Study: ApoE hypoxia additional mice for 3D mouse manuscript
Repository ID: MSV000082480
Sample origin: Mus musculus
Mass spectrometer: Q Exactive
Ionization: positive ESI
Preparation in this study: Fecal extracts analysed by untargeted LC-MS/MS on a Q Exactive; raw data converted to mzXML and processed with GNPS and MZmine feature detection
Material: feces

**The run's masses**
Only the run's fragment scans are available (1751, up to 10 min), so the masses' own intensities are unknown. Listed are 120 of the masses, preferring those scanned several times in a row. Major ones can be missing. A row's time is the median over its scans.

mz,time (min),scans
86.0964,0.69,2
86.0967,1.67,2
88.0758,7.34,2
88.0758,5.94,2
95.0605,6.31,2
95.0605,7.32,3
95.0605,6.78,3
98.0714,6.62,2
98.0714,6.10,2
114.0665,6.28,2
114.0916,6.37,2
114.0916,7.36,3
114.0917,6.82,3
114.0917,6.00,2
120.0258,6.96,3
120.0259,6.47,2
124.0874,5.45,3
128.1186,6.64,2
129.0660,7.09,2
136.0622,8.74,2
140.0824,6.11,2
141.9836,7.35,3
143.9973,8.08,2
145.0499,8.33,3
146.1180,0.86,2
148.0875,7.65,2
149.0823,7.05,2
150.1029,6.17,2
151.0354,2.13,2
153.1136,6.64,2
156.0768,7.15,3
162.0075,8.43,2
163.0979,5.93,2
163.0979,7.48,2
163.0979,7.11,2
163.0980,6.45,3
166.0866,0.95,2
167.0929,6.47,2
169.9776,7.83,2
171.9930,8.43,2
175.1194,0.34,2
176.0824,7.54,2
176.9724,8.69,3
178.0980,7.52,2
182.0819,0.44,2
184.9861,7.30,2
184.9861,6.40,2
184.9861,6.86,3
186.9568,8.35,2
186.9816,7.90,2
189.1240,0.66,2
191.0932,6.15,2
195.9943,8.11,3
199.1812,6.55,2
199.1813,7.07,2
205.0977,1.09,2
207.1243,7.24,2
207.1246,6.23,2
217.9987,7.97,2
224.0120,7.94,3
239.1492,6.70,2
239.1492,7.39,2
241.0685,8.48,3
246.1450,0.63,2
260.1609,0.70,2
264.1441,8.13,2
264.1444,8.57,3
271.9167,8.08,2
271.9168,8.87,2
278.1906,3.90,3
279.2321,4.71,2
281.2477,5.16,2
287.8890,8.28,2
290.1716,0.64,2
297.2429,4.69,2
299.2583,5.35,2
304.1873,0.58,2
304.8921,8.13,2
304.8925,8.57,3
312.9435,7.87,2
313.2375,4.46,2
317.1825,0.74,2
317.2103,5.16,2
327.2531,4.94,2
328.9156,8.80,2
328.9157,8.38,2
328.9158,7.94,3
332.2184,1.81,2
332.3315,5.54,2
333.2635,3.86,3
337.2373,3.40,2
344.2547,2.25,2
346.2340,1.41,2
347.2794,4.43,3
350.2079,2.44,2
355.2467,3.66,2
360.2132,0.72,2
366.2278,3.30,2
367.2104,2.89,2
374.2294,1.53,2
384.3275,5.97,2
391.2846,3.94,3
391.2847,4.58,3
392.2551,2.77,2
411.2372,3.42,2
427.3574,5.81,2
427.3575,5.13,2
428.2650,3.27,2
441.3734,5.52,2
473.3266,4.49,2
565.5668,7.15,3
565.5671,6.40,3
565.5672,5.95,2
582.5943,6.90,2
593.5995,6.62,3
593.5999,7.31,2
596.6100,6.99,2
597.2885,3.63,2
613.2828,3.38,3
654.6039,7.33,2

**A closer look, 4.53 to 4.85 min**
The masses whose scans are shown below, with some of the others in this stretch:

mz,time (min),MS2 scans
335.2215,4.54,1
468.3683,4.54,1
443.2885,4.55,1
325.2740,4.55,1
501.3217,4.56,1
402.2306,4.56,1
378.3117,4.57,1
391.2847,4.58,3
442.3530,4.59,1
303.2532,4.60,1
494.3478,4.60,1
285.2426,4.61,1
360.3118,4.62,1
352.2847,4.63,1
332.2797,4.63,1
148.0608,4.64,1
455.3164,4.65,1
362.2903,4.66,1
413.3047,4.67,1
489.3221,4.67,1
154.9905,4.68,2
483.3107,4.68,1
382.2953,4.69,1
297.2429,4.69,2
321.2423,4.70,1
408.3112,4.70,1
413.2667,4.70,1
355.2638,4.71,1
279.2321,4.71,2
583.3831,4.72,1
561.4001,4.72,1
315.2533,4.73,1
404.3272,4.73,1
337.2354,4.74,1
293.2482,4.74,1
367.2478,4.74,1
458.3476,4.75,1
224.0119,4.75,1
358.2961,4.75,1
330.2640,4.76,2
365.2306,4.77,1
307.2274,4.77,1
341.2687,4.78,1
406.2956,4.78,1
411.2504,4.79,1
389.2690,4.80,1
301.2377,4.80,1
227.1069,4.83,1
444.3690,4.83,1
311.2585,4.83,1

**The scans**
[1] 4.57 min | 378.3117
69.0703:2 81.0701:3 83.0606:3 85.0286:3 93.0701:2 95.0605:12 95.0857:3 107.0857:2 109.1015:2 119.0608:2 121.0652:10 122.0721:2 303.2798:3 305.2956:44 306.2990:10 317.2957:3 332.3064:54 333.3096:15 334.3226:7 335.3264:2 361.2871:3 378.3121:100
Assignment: Likely formula C22H39N3O2 ([M+H]+, ion C22H40N3O2+). Confidence 0.82.
Peak formulas, by exact mass:
  81.0701 C6H9+
  83.0606 C4H7N2+
  85.0286 C4H5O2+
  93.0701 C7H9+
  95.0605 C5H7N2+
  95.0857 C7H11+
  109.1015 C8H13+
  119.0608 C7H7N2+
  121.0652 C8H9O+
  303.2798 C20H35N2+
  305.2956 C20H37N2+
  317.2957 C21H37N2+
  332.3064 C21H38N3+
  334.3226 C21H40N3+
  361.2871 C22H37N2O2+
  378.3121 C22H40N3O2+ (precursor)

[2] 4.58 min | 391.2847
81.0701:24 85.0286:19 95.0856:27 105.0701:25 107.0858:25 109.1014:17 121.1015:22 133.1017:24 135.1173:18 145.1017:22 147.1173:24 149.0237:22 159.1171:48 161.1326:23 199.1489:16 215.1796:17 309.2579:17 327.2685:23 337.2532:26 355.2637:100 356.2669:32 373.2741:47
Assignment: Level 4: C24H39O4+.
Peak formulas, by exact mass:
  81.0701 C6H9+
  85.0286 C4H5O2+
  95.0856 C7H11+
  105.0701 C8H9+
  107.0858 C8H11+
  109.1014 C8H13+
  121.1015 C9H13+
  133.1017 C10H13+
  135.1173 C10H15+
  145.1017 C11H13+
  147.1173 C11H15+
  149.0237 C8H5O3+
  159.1171 C12H15+
  161.1326 C12H17+
  199.1489 C15H19+
  215.1796 C16H23+
  309.2579 C23H33+
  327.2685 C23H35O+
  337.2532 C24H33O+
  355.2637 C24H35O2+
  373.2741 C24H37O3+

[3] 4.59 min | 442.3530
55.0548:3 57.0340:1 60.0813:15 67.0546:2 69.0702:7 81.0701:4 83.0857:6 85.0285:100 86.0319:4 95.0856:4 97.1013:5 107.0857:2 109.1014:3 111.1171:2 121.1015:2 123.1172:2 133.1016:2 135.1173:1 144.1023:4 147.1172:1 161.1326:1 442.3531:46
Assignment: Fragments are those of a acylcarnitine. Mass fits CAR 18:1;O, C25H47NO5, as [M+H]+. The places of the oxygens and of any double bond are not determined.
Peak formulas, by exact mass:
  60.0813 C3H10N+
  69.0702 C5H9+
  83.0857 C6H11+
  85.0285 C4H5O2+
  95.0856 C7H11+
  97.1013 C7H13+
  442.3531 C25H48NO5+ (precursor)

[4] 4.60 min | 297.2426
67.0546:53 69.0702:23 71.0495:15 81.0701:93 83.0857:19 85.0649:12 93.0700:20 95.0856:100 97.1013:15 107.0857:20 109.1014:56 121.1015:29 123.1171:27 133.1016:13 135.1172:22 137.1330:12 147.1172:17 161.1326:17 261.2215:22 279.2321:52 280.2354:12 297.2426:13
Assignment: The ion is C18H33O3+. Confidence 1.00.
Peak formulas, by exact mass:
  67.0546 C5H7+
  69.0702 C5H9+
  71.0495 C4H7O+
  81.0701 C6H9+
  83.0857 C6H11+
  85.0649 C5H9O+
  93.0700 C7H9+
  95.0856 C7H11+
  97.1013 C7H13+
  107.0857 C8H11+
  109.1014 C8H13+
  121.1015 C9H13+
  123.1171 C9H15+
  133.1016 C10H13+
  135.1172 C10H15+
  137.1330 C10H17+
  147.1172 C11H15+
  161.1326 C12H17+
  261.2215 C18H29O+
  279.2321 C18H31O2+
  297.2426 C18H33O3+ (precursor)

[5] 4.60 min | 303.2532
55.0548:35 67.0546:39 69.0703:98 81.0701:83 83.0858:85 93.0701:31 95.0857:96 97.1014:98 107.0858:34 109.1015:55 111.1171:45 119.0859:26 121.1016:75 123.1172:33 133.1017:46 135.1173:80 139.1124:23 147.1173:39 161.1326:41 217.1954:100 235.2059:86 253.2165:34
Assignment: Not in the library, but it fragments like Nephrosteranic acid (CCCCCCCCCCCC1OC(=O)C(C)C1C(=O)O) offset by +4.0313 = +H4. Ion C17H35O4+, neutral C17H34O4. The formula is firmer than the structure.
Peak formulas, by exact mass:
  55.0548 C4H7+
  67.0546 C5H7+
  69.0703 C5H9+
  81.0701 C6H9+
  83.0858 C6H11+
  93.0701 C7H9+
  95.0857 C7H11+
  97.1014 C7H13+
  107.0858 C8H11+
  109.1015 C8H13+
  111.1171 C8H15+
  119.0859 C9H11+
  121.1016 C9H13+
  123.1172 C9H15+
  133.1017 C10H13+
  135.1173 C10H15+
  147.1173 C11H15+
  161.1326 C12H17+
  217.1954 C16H25+
  235.2059 C16H27O+

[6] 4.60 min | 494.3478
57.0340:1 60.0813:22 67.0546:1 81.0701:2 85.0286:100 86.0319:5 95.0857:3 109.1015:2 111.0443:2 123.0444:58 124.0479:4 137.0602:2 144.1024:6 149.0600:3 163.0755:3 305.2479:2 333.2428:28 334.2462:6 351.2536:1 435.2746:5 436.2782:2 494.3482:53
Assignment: CAR 21:4;O2, C28H47NO6, [M+H]+; acylcarnitine by its class-specific fragments. Only the carbons, unsaturation and extra oxygens of the chain are known.
Peak formulas, by exact mass:
  60.0813 C3H10N+
  85.0286 C4H5O2+
  123.0444 C7H7O2+
  144.1024 C7H14NO2+
  333.2428 C21H33O3+
  435.2746 C25H39O6+
  494.3482 C28H48NO6+ (precursor)

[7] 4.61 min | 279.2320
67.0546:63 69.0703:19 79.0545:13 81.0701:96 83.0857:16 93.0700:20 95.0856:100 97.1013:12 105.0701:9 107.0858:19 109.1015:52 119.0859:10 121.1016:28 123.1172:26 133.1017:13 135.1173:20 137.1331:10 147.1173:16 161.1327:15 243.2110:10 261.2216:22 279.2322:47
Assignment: The ion is C18H31O2+. Confidence 1.00. Class: Fatty Acyls. May be an in-source fragment.
Peak formulas, by exact mass:
  67.0546 C5H7+
  69.0703 C5H9+
  79.0545 C6H7+
  81.0701 C6H9+
  83.0857 C6H11+
  93.0700 C7H9+
  95.0856 C7H11+
  97.1013 C7H13+
  105.0701 C8H9+
  107.0858 C8H11+
  109.1015 C8H13+
  119.0859 C9H11+
  121.1016 C9H13+
  123.1172 C9H15+
  133.1017 C10H13+
  135.1173 C10H15+
  137.1331 C10H17+
  147.1173 C11H15+
  161.1327 C12H17+
  243.2110 C18H27+
  261.2216 C18H29O+
  279.2322 C18H31O2+ (precursor)

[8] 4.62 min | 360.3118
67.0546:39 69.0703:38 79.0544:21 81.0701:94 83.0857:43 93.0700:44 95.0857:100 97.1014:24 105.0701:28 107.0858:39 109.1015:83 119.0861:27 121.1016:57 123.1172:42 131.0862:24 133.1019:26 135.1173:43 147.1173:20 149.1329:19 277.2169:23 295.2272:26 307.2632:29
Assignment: Likely formula C20H38O4 ([M+NH4]+, ion C20H42NO4+). Confidence 0.81.
Peak formulas, by exact mass:
  67.0546 C5H7+
  69.0703 C5H9+
  79.0544 C6H7+
  81.0701 C6H9+
  83.0857 C6H11+
  93.0700 C7H9+
  95.0857 C7H11+
  97.1014 C7H13+
  105.0701 C8H9+
  107.0858 C8H11+
  109.1015 C8H13+
  119.0861 C9H11+
  121.1016 C9H13+
  123.1172 C9H15+
  131.0862 C10H11+
  133.1019 C10H13+
  135.1173 C10H15+
  147.1173 C11H15+
  149.1329 C11H17+
  307.2632 C20H35O2+

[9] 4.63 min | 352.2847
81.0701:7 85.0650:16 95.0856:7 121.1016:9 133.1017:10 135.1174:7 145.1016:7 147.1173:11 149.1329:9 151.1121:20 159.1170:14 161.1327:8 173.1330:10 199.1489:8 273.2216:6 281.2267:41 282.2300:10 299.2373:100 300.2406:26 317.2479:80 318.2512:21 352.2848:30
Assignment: Likely formula C21H34O3 ([M+NH4]+, ion C21H38NO3+). Confidence 0.93. Class: Steroids and steroid derivatives.
Candidates for C21H34O3 [M+NH4]+, with the chance of each:
  5alpha-pregnan-3alpha,11beta-diol-20-one, CC(=O)C1CCC2C3CCC4CC(O)CCC4(C)C3C(O)CC12C: 14%
  CC(=O)C1CCC2C3CC(O)C4CC(O)CCC4(C)C3CCC12C: 10%
  3alpha,12alpha-Dihydroxy-5beta-pregnan-20-one, CC(=O)C1CCC2C3CCC4CC(O)CCC4(C)C3CC(O)C12C: 4%
  CC(=O)C1(O)CCC2C3CCC4CC(O)CCC4(C)C3CCC21C: 4%
  not listed: 68%
Peak formulas, by exact mass:
  81.0701 C6H9+
  85.0650 C5H9O+
  95.0856 C7H11+
  121.1016 C9H13+
  133.1017 C10H13+
  135.1174 C10H15+
  145.1016 C11H13+
  147.1173 C11H15+
  149.1329 C11H17+
  151.1121 C10H15O+
  159.1170 C12H15+
  161.1327 C12H17+
  173.1330 C13H17+
  273.2216 C19H29O+
  281.2267 C21H29+
  299.2373 C21H31O+
  317.2479 C21H33O2+
  352.2848 C21H38NO3+ (precursor)

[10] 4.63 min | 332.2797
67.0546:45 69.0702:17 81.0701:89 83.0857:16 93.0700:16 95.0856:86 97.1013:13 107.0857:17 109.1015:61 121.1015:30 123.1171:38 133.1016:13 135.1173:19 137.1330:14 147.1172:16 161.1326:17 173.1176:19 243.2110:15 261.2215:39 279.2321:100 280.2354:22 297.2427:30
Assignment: Likely formula C18H34O4 ([M+NH4]+, ion C18H38NO4+). Confidence 0.98.
Peak formulas, by exact mass:
  67.0546 C5H7+
  69.0702 C5H9+
  81.0701 C6H9+
  83.0857 C6H11+
  93.0700 C7H9+
  95.0856 C7H11+
  97.1013 C7H13+
  107.0857 C8H11+
  109.1015 C8H13+
  121.1015 C9H13+
  123.1171 C9H15+
  133.1016 C10H13+
  135.1173 C10H15+
  137.1330 C10H17+
  147.1172 C11H15+
  161.1326 C12H17+
  173.1176 C9H17O3+
  243.2110 C18H27+
  261.2215 C18H29O+
  279.2321 C18H31O2+
  297.2427 C18H33O3+

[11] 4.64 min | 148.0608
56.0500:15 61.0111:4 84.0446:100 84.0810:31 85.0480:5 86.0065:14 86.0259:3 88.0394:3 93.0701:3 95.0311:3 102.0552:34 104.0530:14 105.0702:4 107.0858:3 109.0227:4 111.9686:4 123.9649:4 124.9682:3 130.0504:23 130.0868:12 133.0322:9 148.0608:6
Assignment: glutamic acid, NC(CCC(=O)O)C(=O)O; C5H9NO4, [M+H]+. No standard was run. Confidence 0.97. Class: Carboxylic acids and derivatives.
Candidates for C5H9NO4 [M+H]+, with the chance of each:
  glutamic acid, NC(CCC(=O)O)C(=O)O: 97%
  not listed: 3%
Peak formulas, by exact mass:
  56.0500 C3H6N+
  84.0446 C4H6NO+
  102.0552 C4H8NO2+
  130.0504 C5H8NO3+
  148.0608 C5H10NO4+ (precursor)

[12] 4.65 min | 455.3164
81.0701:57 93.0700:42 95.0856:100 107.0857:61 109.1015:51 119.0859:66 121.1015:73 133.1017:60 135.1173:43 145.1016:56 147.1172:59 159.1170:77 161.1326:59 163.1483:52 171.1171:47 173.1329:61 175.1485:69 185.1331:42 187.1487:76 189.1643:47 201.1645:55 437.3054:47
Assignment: The ion is C29H43O4+. Confidence 1.00.
Peak formulas, by exact mass:
  81.0701 C6H9+
  93.0700 C7H9+
  95.0856 C7H11+
  107.0857 C8H11+
  109.1015 C8H13+
  119.0859 C9H11+
  121.1015 C9H13+
  133.1017 C10H13+
  135.1173 C10H15+
  145.1016 C11H13+
  147.1172 C11H15+
  159.1170 C12H15+
  161.1326 C12H17+
  163.1483 C12H19+
  171.1171 C13H15+
  173.1329 C13H17+
  175.1485 C13H19+
  185.1331 C14H17+
  187.1487 C14H19+
  189.1643 C14H21+
  201.1645 C15H21+
  437.3054 C29H41O3+

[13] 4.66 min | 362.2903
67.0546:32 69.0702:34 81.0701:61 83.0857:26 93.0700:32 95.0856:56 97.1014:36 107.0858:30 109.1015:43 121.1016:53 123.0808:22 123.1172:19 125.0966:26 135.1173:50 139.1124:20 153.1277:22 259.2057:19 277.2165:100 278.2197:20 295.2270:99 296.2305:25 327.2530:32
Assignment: Likely formula C19H36O5 ([M+NH4]+, ion C19H40NO5+). Confidence 0.99. Class: Fatty Acyls.
Peak formulas, by exact mass:
  67.0546 C5H7+
  69.0702 C5H9+
  81.0701 C6H9+
  83.0857 C6H11+
  93.0700 C7H9+
  95.0856 C7H11+
  97.1014 C7H13+
  107.0858 C8H11+
  109.1015 C8H13+
  121.1016 C9H13+
  123.0808 C8H11O+
  123.1172 C9H15+
  125.0966 C8H13O+
  135.1173 C10H15+
  139.1124 C9H15O+
  153.1277 C10H17O+
  259.2057 C18H27O+
  277.2165 C18H29O2+
  295.2270 C18H31O3+
  327.2530 C19H35O4+

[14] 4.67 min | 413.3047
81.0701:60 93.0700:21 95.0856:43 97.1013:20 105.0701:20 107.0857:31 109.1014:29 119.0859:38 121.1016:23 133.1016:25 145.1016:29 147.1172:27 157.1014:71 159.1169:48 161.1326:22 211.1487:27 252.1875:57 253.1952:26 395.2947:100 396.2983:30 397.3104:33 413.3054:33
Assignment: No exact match. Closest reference: 9-acetyl-17-hydroxy-10,14-dimethyl-20-oxahexacyclo[11.9.0.0<2,10>.0<4,9>.0<14, 19>.0<19,21>]docosane, CC(=O)C12CCCCC1CC1C3CC4OC45CC(O)CCC5(C)C3CCC12C ([M+H-H2O]+ 369.2788), shifted by +44.0262 (+C2H4O). Ion formula C27H41O3+. The link is tentative.
Peak formulas, by exact mass:
  81.0701 C6H9+
  93.0700 C7H9+
  95.0856 C7H11+
  105.0701 C8H9+
  107.0857 C8H11+
  109.1014 C8H13+
  119.0859 C9H11+
  121.1016 C9H13+
  133.1016 C10H13+
  145.1016 C11H13+
  147.1172 C11H15+
  157.1014 C12H13+
  159.1169 C12H15+
  161.1326 C12H17+
  211.1487 C16H19+
  395.2947 C27H39O2+
  413.3054 C27H41O3+ (precursor)

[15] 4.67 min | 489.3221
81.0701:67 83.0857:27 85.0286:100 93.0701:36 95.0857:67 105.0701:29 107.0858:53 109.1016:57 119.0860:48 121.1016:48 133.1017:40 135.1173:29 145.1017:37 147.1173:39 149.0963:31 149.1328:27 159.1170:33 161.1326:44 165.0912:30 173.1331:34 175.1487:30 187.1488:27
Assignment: The ion is best explained as C29H45O6+.
Peak formulas, by exact mass:
  81.0701 C6H9+
  83.0857 C6H11+
  85.0286 C4H5O2+
  93.0701 C7H9+
  95.0857 C7H11+
  105.0701 C8H9+
  107.0858 C8H11+
  109.1016 C8H13+
  119.0860 C9H11+
  121.1016 C9H13+
  133.1017 C10H13+
  135.1173 C10H15+
  145.1017 C11H13+
  147.1173 C11H15+
  149.0963 C10H13O+
  149.1328 C11H17+
  159.1170 C12H15+
  161.1326 C12H17+
  165.0912 C10H13O2+
  173.1331 C13H17+
  175.1487 C13H19+
  187.1488 C14H19+

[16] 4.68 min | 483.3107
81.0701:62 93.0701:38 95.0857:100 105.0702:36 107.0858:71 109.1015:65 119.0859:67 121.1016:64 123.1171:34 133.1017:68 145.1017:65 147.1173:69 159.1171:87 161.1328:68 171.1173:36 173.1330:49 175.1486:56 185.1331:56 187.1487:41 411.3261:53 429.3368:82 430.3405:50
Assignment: The ion is C30H43O5+. Confidence 0.99.
Peak formulas, by exact mass:
  81.0701 C6H9+
  93.0701 C7H9+
  95.0857 C7H11+
  105.0702 C8H9+
  107.0858 C8H11+
  109.1015 C8H13+
  119.0859 C9H11+
  121.1016 C9H13+
  123.1171 C9H15+
  133.1017 C10H13+
  145.1017 C11H13+
  147.1173 C11H15+
  159.1171 C12H15+
  161.1328 C12H17+
  171.1173 C13H15+
  173.1330 C13H17+
  175.1486 C13H19+
  185.1331 C14H17+
  187.1487 C14H19+
  411.3261 C28H43O2+

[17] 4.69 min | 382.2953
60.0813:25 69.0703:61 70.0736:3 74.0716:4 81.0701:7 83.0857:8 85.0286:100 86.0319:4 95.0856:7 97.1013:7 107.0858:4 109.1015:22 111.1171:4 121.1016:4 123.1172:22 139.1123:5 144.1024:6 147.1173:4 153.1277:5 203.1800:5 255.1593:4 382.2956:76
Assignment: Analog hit: CAR 18:2 | [M+H]+ | delta -42.0470 | -C3H6. Formula C22H39NO4, [M+H]+. Likely change: C3H6 fewer (shorter chain). The link is tentative.
Peak formulas, by exact mass:
  60.0813 C3H10N+
  69.0703 C5H9+
  81.0701 C6H9+
  83.0857 C6H11+
  85.0286 C4H5O2+
  95.0856 C7H11+
  97.1013 C7H13+
  109.1015 C8H13+
  111.1171 C8H15+
  121.1016 C9H13+
  123.1172 C9H15+
  144.1024 C7H14NO2+
  147.1173 C11H15+
  203.1800 C15H23+
  382.2956 C22H40NO4+ (precursor)

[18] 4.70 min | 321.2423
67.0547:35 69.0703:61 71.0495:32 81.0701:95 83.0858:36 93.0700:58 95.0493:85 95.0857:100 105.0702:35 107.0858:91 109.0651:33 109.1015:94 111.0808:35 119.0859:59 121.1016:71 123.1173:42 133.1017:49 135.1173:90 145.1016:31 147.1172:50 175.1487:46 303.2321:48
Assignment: The ion is C20H33O3+. Confidence 1.00.
Peak formulas, by exact mass:
  67.0547 C5H7+
  69.0703 C5H9+
  71.0495 C4H7O+
  81.0701 C6H9+
  83.0858 C6H11+
  93.0700 C7H9+
  95.0493 C6H7O+
  95.0857 C7H11+
  105.0702 C8H9+
  107.0858 C8H11+
  109.0651 C7H9O+
  109.1015 C8H13+
  111.0808 C7H11O+
  119.0859 C9H11+
  121.1016 C9H13+
  123.1173 C9H15+
  133.1017 C10H13+
  135.1173 C10H15+
  145.1016 C11H13+
  147.1172 C11H15+
  175.1487 C13H19+
  303.2321 C20H31O2+

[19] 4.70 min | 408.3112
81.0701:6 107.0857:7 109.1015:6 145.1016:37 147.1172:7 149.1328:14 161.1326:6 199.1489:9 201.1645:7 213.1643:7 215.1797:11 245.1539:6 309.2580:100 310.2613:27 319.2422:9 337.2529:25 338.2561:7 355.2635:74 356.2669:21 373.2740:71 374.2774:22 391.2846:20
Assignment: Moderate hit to 12-Ketolithocholic acid, CC(CCC(=O)O)C1CCC2C3CCC4CC(O)CCC4(C)C3CC(=O)C12C; C24H38O4 as [M+NH4]+. The formula is firmer than the structure. Class: Lipids and lipid-like molecules > Steroids and steroid derivatives.
Peak formulas, by exact mass:
  81.0701 C6H9+
  107.0857 C8H11+
  109.1015 C8H13+
  145.1016 C11H13+
  147.1172 C11H15+
  149.1328 C11H17+
  161.1326 C12H17+
  199.1489 C15H19+
  201.1645 C15H21+
  213.1643 C16H21+
  215.1797 C16H23+
  309.2580 C23H33+
  337.2529 C24H33O+
  355.2635 C24H35O2+
  373.2740 C24H37O3+
  391.2846 C24H39O4+

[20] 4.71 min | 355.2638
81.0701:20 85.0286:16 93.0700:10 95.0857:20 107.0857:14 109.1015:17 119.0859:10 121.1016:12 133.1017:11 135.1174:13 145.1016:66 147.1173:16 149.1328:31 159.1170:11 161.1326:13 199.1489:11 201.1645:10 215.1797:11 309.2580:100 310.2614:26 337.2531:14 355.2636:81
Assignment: Elutes with scan 19, and the two masses fit one molecule, C24H38O4, as [M+NH4]+ there and [M+H-2H2O]+ here. The ion is then C24H35O2+.
Peak formulas, by exact mass:
  81.0701 C6H9+
  85.0286 C4H5O2+
  93.0700 C7H9+
  95.0857 C7H11+
  107.0857 C8H11+
  109.1015 C8H13+
  119.0859 C9H11+
  121.1016 C9H13+
  133.1017 C10H13+
  135.1174 C10H15+
  145.1016 C11H13+
  147.1173 C11H15+
  149.1328 C11H17+
  159.1170 C12H15+
  161.1326 C12H17+
  199.1489 C15H19+
  201.1645 C15H21+
  215.1797 C16H23+
  309.2580 C23H33+
  337.2531 C24H33O+
  355.2636 C24H35O2+ (precursor)

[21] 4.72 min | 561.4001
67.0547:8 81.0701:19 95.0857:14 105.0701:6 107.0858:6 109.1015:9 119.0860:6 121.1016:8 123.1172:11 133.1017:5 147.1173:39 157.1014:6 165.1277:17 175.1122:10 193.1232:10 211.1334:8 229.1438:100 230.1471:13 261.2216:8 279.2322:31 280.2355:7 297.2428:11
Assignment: The ion is C30H57O9+. Confidence 0.96.
Peak formulas, by exact mass:
  67.0547 C5H7+
  81.0701 C6H9+
  95.0857 C7H11+
  105.0701 C8H9+
  107.0858 C8H11+
  109.1015 C8H13+
  119.0860 C9H11+
  121.1016 C9H13+
  123.1172 C9H15+
  133.1017 C10H13+
  147.1173 C11H15+
  157.1014 C12H13+
  165.1277 C11H17O+
  175.1122 C12H15O+
  193.1232 C12H17O2+
  211.1334 C12H19O3+
  229.1438 C12H21O4+
  261.2216 C18H29O+
  279.2322 C18H31O2+
  297.2428 C18H33O3+

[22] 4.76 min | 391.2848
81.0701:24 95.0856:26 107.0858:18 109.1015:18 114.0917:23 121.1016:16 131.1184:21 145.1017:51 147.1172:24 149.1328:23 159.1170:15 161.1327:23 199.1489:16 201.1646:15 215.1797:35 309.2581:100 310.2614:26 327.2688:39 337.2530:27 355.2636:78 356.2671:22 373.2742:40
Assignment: 12-Ketolithocholic acid, C24H38O4, [M+H]+, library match (level 2). SMILES CC(CCC(=O)O)C1CCC2C3CCC4CC(O)CCC4(C)C3CC(=O)C12C.
Peak formulas, by exact mass:
  81.0701 C6H9+
  95.0856 C7H11+
  107.0858 C8H11+
  109.1015 C8H13+
  121.1016 C9H13+
  145.1017 C11H13+
  147.1172 C11H15+
  149.1328 C11H17+
  159.1170 C12H15+
  161.1327 C12H17+
  199.1489 C15H19+
  201.1646 C15H21+
  215.1797 C16H23+
  309.2581 C23H33+
  327.2688 C23H35O+
  337.2530 C24H33O+
  355.2636 C24H35O2+
  373.2742 C24H37O3+

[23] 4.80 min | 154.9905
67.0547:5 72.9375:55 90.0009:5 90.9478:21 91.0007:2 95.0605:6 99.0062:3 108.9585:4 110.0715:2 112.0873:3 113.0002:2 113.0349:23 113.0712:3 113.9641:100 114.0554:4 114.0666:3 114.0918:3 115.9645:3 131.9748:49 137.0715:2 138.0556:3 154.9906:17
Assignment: Likely iron adduct ion: FeC4H7N2O+. Confidence 0.87.

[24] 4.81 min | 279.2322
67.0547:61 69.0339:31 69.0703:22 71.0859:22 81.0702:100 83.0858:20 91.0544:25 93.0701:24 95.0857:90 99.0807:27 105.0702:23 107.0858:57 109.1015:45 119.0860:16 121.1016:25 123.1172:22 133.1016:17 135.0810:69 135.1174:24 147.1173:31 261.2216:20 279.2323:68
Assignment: Comes out with scan 10, and the two masses fit one molecule, C18H34O4, as [M+NH4]+ there and [M+H-2H2O]+ here. The ion is then C18H31O2+.
Peak formulas, by exact mass:
  67.0547 C5H7+
  69.0339 C4H5O+
  69.0703 C5H9+
  71.0859 C5H11+
  81.0702 C6H9+
  83.0858 C6H11+
  91.0544 C7H7+
  93.0701 C7H9+
  95.0857 C7H11+
  99.0807 C6H11O+
  105.0702 C8H9+
  107.0858 C8H11+
  109.1015 C8H13+
  119.0860 C9H11+
  121.1016 C9H13+
  123.1172 C9H15+
  133.1016 C10H13+
  135.0810 C9H11O+
  135.1174 C10H15+
  147.1173 C11H15+
  261.2216 C18H29O+
  279.2323 C18H31O2+ (precursor)

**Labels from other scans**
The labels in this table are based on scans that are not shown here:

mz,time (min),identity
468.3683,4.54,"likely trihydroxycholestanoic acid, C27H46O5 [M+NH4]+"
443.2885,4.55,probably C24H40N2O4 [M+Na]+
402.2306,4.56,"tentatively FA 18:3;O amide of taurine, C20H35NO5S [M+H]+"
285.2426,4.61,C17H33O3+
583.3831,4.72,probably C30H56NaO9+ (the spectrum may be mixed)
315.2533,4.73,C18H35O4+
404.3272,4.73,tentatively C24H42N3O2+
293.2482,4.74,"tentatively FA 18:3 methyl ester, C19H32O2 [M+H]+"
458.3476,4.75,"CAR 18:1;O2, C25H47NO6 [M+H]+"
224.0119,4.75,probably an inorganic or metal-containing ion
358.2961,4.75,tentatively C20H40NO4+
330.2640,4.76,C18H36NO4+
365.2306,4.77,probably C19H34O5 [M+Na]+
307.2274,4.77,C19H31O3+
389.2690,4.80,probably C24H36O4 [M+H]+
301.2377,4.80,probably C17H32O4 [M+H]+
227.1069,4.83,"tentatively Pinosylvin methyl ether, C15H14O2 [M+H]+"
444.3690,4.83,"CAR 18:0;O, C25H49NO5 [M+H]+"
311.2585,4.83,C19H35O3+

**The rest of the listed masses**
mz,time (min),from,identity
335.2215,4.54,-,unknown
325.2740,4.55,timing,probably [M+H-H2O]+ of the molecule that gives 360.3118 (C20H38O4)
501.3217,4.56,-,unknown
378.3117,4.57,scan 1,probably C22H39N3O2 [M+H]+
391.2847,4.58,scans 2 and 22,"putatively 12-Ketolithocholic acid, C24H38O4 [M+H]+"
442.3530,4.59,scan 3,"CAR 18:1;O, C25H47NO5 [M+H]+"
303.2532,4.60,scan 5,C17H35O4+
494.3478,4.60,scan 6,"CAR 21:4;O2, C28H47NO6 [M+H]+"
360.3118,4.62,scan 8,probably C20H38O4 [M+NH4]+
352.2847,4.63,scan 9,probably C21H34O3 [M+NH4]+
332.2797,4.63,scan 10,probably C18H34O4 [M+NH4]+
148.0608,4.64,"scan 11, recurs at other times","glutamic acid, C5H9NO4 [M+H]+ (perhaps background, or a peak's tail)"
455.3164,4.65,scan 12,C29H43O4+
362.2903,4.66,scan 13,probably C19H36O5 [M+NH4]+
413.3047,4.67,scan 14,C27H41O3+
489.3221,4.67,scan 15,C29H45O6+
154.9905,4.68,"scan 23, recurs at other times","probably an iron adduct ion (perhaps background, or a peak's tail)"
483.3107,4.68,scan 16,C30H43O5+
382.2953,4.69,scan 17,probably C22H39NO4 [M+H]+
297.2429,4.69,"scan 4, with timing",probably [M+H-H2O]+ of the molecule that gives 332.2797 (C18H34O4)
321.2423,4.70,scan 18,C20H33O3+
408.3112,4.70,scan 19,"tentatively 12-Ketolithocholic acid or an isomer, C24H38O4 [M+NH4]+"
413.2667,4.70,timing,probably [M+Na]+ of the molecule that gives 408.3112 (tentatively 12-Ketolithocholic acid or an isomer)
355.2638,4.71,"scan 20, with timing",probably [M+H-2H2O]+ of the molecule that gives 408.3112 (tentatively 12-Ketolithocholic acid or an isomer)
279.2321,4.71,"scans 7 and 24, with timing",probably [M+H-2H2O]+ of the molecule that gives 332.2797 (C18H34O4)
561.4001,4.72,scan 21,C30H57O9+
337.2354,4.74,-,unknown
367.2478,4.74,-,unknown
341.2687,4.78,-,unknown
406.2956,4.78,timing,probably [M+NH4]+ of the molecule that gives 389.2690 (C24H36O4)
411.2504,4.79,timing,probably [M+Na]+ of the molecule that gives 389.2690 (C24H36O4)

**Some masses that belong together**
- At 4.62 min, 2 masses probably come from one molecule, C20H38O4: 360.3118 [M+NH4]+ and 325.2740 [M+H-H2O]+.
- At 4.63 min, 3 masses probably come from one molecule, C18H34O4: 332.2797 [M+NH4]+, 297.2429 [M+H-H2O]+ and 279.2321 [M+H-2H2O]+.
- At 4.70 min, 3 masses probably come from one molecule, tentatively 12-Ketolithocholic acid or an isomer (C24H38O4): 408.3112 [M+NH4]+, 413.2667 [M+Na]+ and 355.2638 [M+H-2H2O]+.
- At 4.80 min, 3 masses probably come from one molecule, C24H36O4: 389.2690 [M+H]+, 411.2504 [M+Na]+ and 406.2956 [M+NH4]+.